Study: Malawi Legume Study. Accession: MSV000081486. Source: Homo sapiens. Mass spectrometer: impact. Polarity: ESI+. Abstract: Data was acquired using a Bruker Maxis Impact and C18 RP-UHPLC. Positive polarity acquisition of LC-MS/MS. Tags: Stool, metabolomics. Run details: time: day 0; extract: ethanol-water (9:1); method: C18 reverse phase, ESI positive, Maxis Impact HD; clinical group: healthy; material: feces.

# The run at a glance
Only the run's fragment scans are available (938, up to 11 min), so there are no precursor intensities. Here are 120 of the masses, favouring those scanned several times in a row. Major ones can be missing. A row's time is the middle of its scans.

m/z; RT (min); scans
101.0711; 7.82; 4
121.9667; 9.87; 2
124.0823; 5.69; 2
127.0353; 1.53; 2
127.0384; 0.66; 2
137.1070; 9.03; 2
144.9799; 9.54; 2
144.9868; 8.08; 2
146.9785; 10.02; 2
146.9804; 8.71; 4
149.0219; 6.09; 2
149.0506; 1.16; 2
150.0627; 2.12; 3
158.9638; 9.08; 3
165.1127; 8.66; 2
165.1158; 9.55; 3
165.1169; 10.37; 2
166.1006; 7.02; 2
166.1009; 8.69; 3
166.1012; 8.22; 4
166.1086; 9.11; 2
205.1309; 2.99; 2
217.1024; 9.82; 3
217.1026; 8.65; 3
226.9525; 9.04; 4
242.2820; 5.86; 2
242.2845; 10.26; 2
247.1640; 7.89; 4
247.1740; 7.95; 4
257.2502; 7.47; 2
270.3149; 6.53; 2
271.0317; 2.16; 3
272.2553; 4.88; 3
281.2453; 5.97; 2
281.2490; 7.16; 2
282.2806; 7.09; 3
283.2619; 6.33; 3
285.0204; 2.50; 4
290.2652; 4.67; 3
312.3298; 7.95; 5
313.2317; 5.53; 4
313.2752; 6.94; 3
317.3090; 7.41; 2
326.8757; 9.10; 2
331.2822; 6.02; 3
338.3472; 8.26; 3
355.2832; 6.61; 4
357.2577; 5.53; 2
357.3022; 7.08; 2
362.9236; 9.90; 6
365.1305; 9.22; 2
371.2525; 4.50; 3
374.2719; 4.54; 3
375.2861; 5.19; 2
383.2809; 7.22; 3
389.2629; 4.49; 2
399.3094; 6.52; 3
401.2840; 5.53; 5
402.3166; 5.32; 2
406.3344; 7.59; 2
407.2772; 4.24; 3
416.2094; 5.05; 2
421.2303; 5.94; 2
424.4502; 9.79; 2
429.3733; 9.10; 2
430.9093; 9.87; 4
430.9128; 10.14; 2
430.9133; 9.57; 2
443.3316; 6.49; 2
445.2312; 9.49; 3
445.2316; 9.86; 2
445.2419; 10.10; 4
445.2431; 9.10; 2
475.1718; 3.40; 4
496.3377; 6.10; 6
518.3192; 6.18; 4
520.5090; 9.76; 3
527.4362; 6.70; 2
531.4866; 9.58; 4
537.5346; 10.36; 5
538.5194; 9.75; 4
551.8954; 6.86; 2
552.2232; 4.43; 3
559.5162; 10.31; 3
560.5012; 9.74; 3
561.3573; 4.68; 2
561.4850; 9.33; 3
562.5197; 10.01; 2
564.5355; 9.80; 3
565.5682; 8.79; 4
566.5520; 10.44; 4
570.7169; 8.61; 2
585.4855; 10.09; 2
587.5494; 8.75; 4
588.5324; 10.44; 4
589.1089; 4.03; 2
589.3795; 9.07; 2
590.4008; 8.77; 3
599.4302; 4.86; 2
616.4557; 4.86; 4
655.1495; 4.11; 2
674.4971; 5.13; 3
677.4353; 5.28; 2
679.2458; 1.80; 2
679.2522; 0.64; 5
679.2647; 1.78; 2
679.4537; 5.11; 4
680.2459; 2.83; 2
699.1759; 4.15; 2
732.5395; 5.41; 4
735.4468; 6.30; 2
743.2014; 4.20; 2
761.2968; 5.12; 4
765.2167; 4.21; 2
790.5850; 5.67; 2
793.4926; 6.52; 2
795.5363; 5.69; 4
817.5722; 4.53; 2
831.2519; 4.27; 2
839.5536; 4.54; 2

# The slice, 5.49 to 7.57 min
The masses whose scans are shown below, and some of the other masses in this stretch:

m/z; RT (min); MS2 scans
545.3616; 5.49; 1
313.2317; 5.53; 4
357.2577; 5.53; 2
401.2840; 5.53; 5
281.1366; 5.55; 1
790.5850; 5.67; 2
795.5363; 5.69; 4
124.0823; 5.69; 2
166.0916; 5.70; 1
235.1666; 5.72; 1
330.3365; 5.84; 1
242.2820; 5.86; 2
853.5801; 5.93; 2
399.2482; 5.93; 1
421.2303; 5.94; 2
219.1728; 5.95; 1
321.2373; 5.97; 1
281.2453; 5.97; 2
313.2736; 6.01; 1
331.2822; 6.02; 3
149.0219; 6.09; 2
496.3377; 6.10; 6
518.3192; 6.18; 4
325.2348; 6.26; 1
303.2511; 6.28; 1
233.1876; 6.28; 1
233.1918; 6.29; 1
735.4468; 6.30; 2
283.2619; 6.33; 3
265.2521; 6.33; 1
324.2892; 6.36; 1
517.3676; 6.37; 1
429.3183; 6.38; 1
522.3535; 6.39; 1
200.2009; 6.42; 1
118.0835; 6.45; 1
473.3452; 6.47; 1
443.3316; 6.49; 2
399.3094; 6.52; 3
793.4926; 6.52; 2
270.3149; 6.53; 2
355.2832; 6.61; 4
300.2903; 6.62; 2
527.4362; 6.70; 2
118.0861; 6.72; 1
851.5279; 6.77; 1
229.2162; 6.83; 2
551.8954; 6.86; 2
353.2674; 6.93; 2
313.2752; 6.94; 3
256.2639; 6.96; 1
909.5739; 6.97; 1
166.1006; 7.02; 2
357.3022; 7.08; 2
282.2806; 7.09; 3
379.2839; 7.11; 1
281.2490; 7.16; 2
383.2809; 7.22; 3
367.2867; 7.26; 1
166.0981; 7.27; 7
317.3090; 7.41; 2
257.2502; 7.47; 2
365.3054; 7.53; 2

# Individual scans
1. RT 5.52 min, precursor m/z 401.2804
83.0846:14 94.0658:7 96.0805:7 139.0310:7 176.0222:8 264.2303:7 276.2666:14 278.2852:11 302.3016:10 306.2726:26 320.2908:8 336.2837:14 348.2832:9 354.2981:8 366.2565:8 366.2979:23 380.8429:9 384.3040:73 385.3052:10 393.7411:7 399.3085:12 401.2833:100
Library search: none. Formula: undetermined. By mass alone: 96.0805 C6H10N+, 94.0658 C6H8N+, 83.0846 C6H11+.

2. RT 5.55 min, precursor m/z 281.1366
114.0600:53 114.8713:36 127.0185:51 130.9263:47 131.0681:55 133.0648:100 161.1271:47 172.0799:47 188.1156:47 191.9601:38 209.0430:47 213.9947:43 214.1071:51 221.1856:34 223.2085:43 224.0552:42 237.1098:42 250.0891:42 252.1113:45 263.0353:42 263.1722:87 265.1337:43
Tentative composition C15H21O5+. A better scan would help confirm this. Some main peaks are unassigned, so the spectrum may be mixed.

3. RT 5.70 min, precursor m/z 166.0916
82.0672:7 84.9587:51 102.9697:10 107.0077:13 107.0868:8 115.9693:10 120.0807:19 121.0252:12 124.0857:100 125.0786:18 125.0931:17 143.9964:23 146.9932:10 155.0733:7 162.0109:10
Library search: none. Formula: undetermined.

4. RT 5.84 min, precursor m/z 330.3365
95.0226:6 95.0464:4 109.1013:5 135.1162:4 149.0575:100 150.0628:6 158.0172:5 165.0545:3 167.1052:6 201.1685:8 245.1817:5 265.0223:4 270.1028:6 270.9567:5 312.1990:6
Tentative composition C20H44NO2+. A better scan would help confirm this. Some main peaks are unassigned, so the spectrum may be mixed.

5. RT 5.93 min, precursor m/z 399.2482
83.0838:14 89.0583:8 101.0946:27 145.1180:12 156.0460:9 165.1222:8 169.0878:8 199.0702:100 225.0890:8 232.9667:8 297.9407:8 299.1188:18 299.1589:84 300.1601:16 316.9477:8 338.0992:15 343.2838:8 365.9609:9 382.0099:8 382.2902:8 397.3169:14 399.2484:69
The ion is C18H40O7P+. A better scan would help confirm this.

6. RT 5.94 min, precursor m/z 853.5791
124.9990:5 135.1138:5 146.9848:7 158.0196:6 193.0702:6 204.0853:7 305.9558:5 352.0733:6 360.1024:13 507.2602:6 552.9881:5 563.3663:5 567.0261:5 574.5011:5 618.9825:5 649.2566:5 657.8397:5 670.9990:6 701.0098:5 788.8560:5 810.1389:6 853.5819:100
Tentative composition C42H86NaO15+. Another ion of the same compound would help confirm this.

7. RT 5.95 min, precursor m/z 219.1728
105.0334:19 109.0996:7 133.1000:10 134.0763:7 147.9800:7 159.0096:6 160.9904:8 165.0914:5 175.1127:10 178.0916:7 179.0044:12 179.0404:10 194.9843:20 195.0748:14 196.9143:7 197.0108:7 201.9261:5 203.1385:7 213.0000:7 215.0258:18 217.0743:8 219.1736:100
Tentative composition C15H23O+. A better scan would help confirm this.

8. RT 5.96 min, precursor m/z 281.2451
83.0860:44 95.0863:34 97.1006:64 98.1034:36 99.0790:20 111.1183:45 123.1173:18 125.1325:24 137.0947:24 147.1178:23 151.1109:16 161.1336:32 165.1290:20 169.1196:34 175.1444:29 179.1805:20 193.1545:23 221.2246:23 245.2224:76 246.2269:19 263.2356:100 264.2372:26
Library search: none. Tentative formulas, best first: C16H34NaO2+, score 0.12. Precursor loses H2O to 263.2356, 2 H2O to 245.2224, C2H4O2 to 221.2246. By mass alone: 97.1006 C7H13+.

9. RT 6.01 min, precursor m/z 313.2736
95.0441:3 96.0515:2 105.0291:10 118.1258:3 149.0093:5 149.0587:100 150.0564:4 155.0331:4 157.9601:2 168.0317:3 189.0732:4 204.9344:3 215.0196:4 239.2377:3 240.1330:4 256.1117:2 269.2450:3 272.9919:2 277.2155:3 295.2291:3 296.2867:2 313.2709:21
Tentative composition C19H37O3+. A better scan would help confirm this.

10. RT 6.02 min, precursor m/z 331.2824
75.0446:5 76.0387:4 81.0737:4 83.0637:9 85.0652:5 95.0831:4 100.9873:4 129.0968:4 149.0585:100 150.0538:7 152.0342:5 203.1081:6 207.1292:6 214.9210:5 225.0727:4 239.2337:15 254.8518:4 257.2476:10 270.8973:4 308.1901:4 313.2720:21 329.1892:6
The ion is C19H39O4+. A better scan would help confirm this.

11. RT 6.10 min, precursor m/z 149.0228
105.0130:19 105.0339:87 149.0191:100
Tentative composition C8H5O3+. A better scan would help confirm this. Confidence 0.83.
Assigned peaks: 105.0339 C7H5O+ (CO2 lost)

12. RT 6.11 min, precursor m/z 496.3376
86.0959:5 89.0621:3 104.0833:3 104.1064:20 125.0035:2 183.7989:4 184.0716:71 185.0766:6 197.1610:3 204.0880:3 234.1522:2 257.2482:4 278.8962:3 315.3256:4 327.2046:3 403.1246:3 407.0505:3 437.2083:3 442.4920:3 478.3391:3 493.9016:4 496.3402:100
lysophosphatidylcholine; LPC 16:0; C24H50NO7P; [M+H]+.
Assigned peaks: 496.3402 C24H51NO7P+ precursor; 315.3256 C20H43O2+ (C4H8NO5P lost); 257.2482 C16H33O2+; 104.1064 C5H14NO+; 86.0959 C5H12N+

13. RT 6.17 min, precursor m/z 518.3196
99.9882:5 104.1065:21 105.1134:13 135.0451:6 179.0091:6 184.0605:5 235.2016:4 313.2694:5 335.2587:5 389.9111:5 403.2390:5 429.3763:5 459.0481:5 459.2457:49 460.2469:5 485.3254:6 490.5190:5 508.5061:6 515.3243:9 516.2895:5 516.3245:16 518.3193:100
Appears at about the same time as scan 12, and the two masses fit one molecule, C24H50NO7P, as [M+H]+ there and [M+Na]+ here. Probably LPC 16:0, C24H50NO7P, as [M+Na]+. Confidence 0.76.
Assigned peaks: 518.3193 C24H50NNaO7P+ precursor; 459.2457 C21H41NaO7P+ (C3H9N lost); 335.2587 C21H35O3+; 235.2016 C14H28NaO+; 184.0605 C8H10NO4+; 135.0451 C8H7O2+; 104.1065 C5H14NO+

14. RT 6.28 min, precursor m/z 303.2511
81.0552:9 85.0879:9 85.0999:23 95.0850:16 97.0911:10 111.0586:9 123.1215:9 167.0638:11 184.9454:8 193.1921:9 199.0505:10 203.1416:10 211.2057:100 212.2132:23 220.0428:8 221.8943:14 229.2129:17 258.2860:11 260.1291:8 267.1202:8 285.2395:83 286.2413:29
The ion is C17H35O4+. A better scan would help confirm this.

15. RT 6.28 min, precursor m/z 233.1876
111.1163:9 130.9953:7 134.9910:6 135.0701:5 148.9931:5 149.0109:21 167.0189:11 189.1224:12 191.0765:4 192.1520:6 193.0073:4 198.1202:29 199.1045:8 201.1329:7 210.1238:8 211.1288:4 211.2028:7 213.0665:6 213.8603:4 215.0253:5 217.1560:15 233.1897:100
Tentative composition C14H26NaO+. Another ion of the same compound would help confirm this.

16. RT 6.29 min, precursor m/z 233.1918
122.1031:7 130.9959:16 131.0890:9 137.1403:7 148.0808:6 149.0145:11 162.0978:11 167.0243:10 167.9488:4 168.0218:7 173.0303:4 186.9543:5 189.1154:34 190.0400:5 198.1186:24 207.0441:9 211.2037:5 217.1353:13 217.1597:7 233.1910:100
Tentative composition C16H25O+. A better scan would help confirm this.

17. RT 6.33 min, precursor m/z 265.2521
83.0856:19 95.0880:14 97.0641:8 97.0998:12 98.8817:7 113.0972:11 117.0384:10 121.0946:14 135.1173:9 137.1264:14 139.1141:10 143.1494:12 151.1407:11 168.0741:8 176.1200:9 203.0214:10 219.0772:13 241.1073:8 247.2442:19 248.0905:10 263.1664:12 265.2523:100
Tentative composition C18H33O+.

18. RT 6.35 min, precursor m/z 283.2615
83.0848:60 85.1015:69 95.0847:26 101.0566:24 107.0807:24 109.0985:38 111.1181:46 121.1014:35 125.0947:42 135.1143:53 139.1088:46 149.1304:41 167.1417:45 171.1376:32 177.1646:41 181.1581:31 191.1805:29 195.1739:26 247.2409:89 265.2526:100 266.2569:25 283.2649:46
The ion is C18H35O2+.

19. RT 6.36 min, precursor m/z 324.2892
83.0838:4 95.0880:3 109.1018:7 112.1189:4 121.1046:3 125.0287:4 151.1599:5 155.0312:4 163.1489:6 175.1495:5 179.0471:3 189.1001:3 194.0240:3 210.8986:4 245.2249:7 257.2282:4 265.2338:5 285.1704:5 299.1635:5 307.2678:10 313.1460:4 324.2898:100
Tentative composition C20H38NO2+.

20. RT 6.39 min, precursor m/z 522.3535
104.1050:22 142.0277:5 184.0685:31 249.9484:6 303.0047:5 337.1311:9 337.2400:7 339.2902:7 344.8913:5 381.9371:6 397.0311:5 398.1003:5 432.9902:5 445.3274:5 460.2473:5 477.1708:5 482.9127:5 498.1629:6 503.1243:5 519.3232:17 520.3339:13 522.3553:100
Tentative composition C26H53NO7P+.

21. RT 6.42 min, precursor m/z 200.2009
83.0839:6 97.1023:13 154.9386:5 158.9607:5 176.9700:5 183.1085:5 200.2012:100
The ion is C12H26NO+.

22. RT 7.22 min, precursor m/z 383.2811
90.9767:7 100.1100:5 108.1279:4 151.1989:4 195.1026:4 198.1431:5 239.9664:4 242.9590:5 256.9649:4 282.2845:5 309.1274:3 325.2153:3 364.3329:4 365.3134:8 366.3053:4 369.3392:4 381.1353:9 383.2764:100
Tentative composition C22H39O5+. A better scan would help confirm this.

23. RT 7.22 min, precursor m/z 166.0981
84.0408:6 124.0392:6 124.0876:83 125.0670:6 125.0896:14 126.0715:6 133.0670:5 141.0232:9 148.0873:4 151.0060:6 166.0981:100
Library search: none. Tentative formulas, best first: C8H12N3O+, score 0.38. Precursor loses C2H2O to 124.0876.

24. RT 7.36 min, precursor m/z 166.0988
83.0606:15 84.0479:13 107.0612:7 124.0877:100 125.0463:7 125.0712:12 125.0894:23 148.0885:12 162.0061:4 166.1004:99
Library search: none. Tentative formulas, best first: C8H12N3O+, score 0.08. Precursor loses H2O to 148.0885, C2H2O to 124.0877. By mass alone: 83.0606 C4H7N2+.

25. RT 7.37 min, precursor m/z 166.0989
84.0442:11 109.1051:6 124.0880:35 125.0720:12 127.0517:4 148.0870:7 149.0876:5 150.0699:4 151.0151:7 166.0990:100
The ion is C8H12N3O+.

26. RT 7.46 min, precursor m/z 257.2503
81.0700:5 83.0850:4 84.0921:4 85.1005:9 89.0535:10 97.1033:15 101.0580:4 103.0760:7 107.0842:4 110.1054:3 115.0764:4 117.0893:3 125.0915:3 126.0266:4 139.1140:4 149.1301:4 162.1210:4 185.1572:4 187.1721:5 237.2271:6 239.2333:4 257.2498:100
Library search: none. Formula: undetermined. By mass alone: 115.0764 C6H11O2+.

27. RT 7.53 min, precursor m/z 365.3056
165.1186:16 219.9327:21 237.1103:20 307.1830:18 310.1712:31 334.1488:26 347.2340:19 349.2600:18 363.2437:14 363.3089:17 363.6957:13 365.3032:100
Tentative composition C23H41O3+. A better scan would help confirm this.

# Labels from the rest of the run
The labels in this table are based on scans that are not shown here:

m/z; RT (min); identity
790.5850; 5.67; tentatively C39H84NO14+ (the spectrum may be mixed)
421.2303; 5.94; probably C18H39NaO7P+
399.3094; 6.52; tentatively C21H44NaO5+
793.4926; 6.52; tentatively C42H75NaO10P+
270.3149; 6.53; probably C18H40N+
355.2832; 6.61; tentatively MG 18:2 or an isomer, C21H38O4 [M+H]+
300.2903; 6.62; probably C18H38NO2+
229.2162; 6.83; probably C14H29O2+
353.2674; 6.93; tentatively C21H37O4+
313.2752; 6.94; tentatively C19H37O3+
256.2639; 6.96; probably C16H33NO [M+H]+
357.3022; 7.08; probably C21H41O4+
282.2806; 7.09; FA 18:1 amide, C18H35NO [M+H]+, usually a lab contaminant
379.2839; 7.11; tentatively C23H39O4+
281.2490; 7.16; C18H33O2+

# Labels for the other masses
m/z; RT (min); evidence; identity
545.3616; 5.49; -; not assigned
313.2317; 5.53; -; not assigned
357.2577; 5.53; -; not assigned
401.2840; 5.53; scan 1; not assigned
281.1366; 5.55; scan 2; tentatively C15H21O5+ (the spectrum may be mixed)
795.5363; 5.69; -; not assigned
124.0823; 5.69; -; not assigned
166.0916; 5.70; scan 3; not assigned
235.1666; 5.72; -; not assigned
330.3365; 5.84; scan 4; tentatively C20H44NO2+ (the spectrum may be mixed)
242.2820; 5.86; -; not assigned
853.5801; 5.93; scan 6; tentatively C42H86NaO15+
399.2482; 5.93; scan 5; probably C18H40O7P+
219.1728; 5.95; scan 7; tentatively C15H23O+
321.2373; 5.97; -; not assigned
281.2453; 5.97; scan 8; not assigned
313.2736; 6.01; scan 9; tentatively C19H37O3+
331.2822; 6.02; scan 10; probably C19H39O4+
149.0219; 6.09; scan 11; tentatively C8H5O3+
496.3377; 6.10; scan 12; LPC 16:0, C24H50NO7P [M+H]+
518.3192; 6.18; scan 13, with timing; probably [M+Na]+ of the molecule that gives 496.3377 (LPC 16:0)
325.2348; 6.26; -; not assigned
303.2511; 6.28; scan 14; probably C17H35O4+
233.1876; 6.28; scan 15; tentatively C14H26NaO+
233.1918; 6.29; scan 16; tentatively C16H25O+
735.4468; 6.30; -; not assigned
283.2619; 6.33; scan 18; probably C18H35O2+
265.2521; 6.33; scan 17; tentatively C18H33O+
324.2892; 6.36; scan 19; tentatively C20H38NO2+
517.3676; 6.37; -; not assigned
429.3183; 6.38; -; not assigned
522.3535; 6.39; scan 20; tentatively C26H53NO7P+
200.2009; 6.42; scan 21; probably C12H26NO+
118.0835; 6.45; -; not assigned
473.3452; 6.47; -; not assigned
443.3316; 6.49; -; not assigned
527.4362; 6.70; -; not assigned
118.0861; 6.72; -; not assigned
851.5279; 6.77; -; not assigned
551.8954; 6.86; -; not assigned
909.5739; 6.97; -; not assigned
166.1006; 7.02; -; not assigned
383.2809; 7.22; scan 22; tentatively C22H39O5+
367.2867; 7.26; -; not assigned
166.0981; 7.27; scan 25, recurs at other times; probably C8H12N3O+ (perhaps background, or a peak's tail)
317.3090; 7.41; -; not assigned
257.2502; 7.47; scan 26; not assigned
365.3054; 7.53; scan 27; tentatively C23H41O3+

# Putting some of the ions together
- At 6.10 min, 2 masses probably come from one molecule, LPC 16:0 (C24H50NO7P): 496.3377 [M+H]+ and 518.3192 [M+Na]+.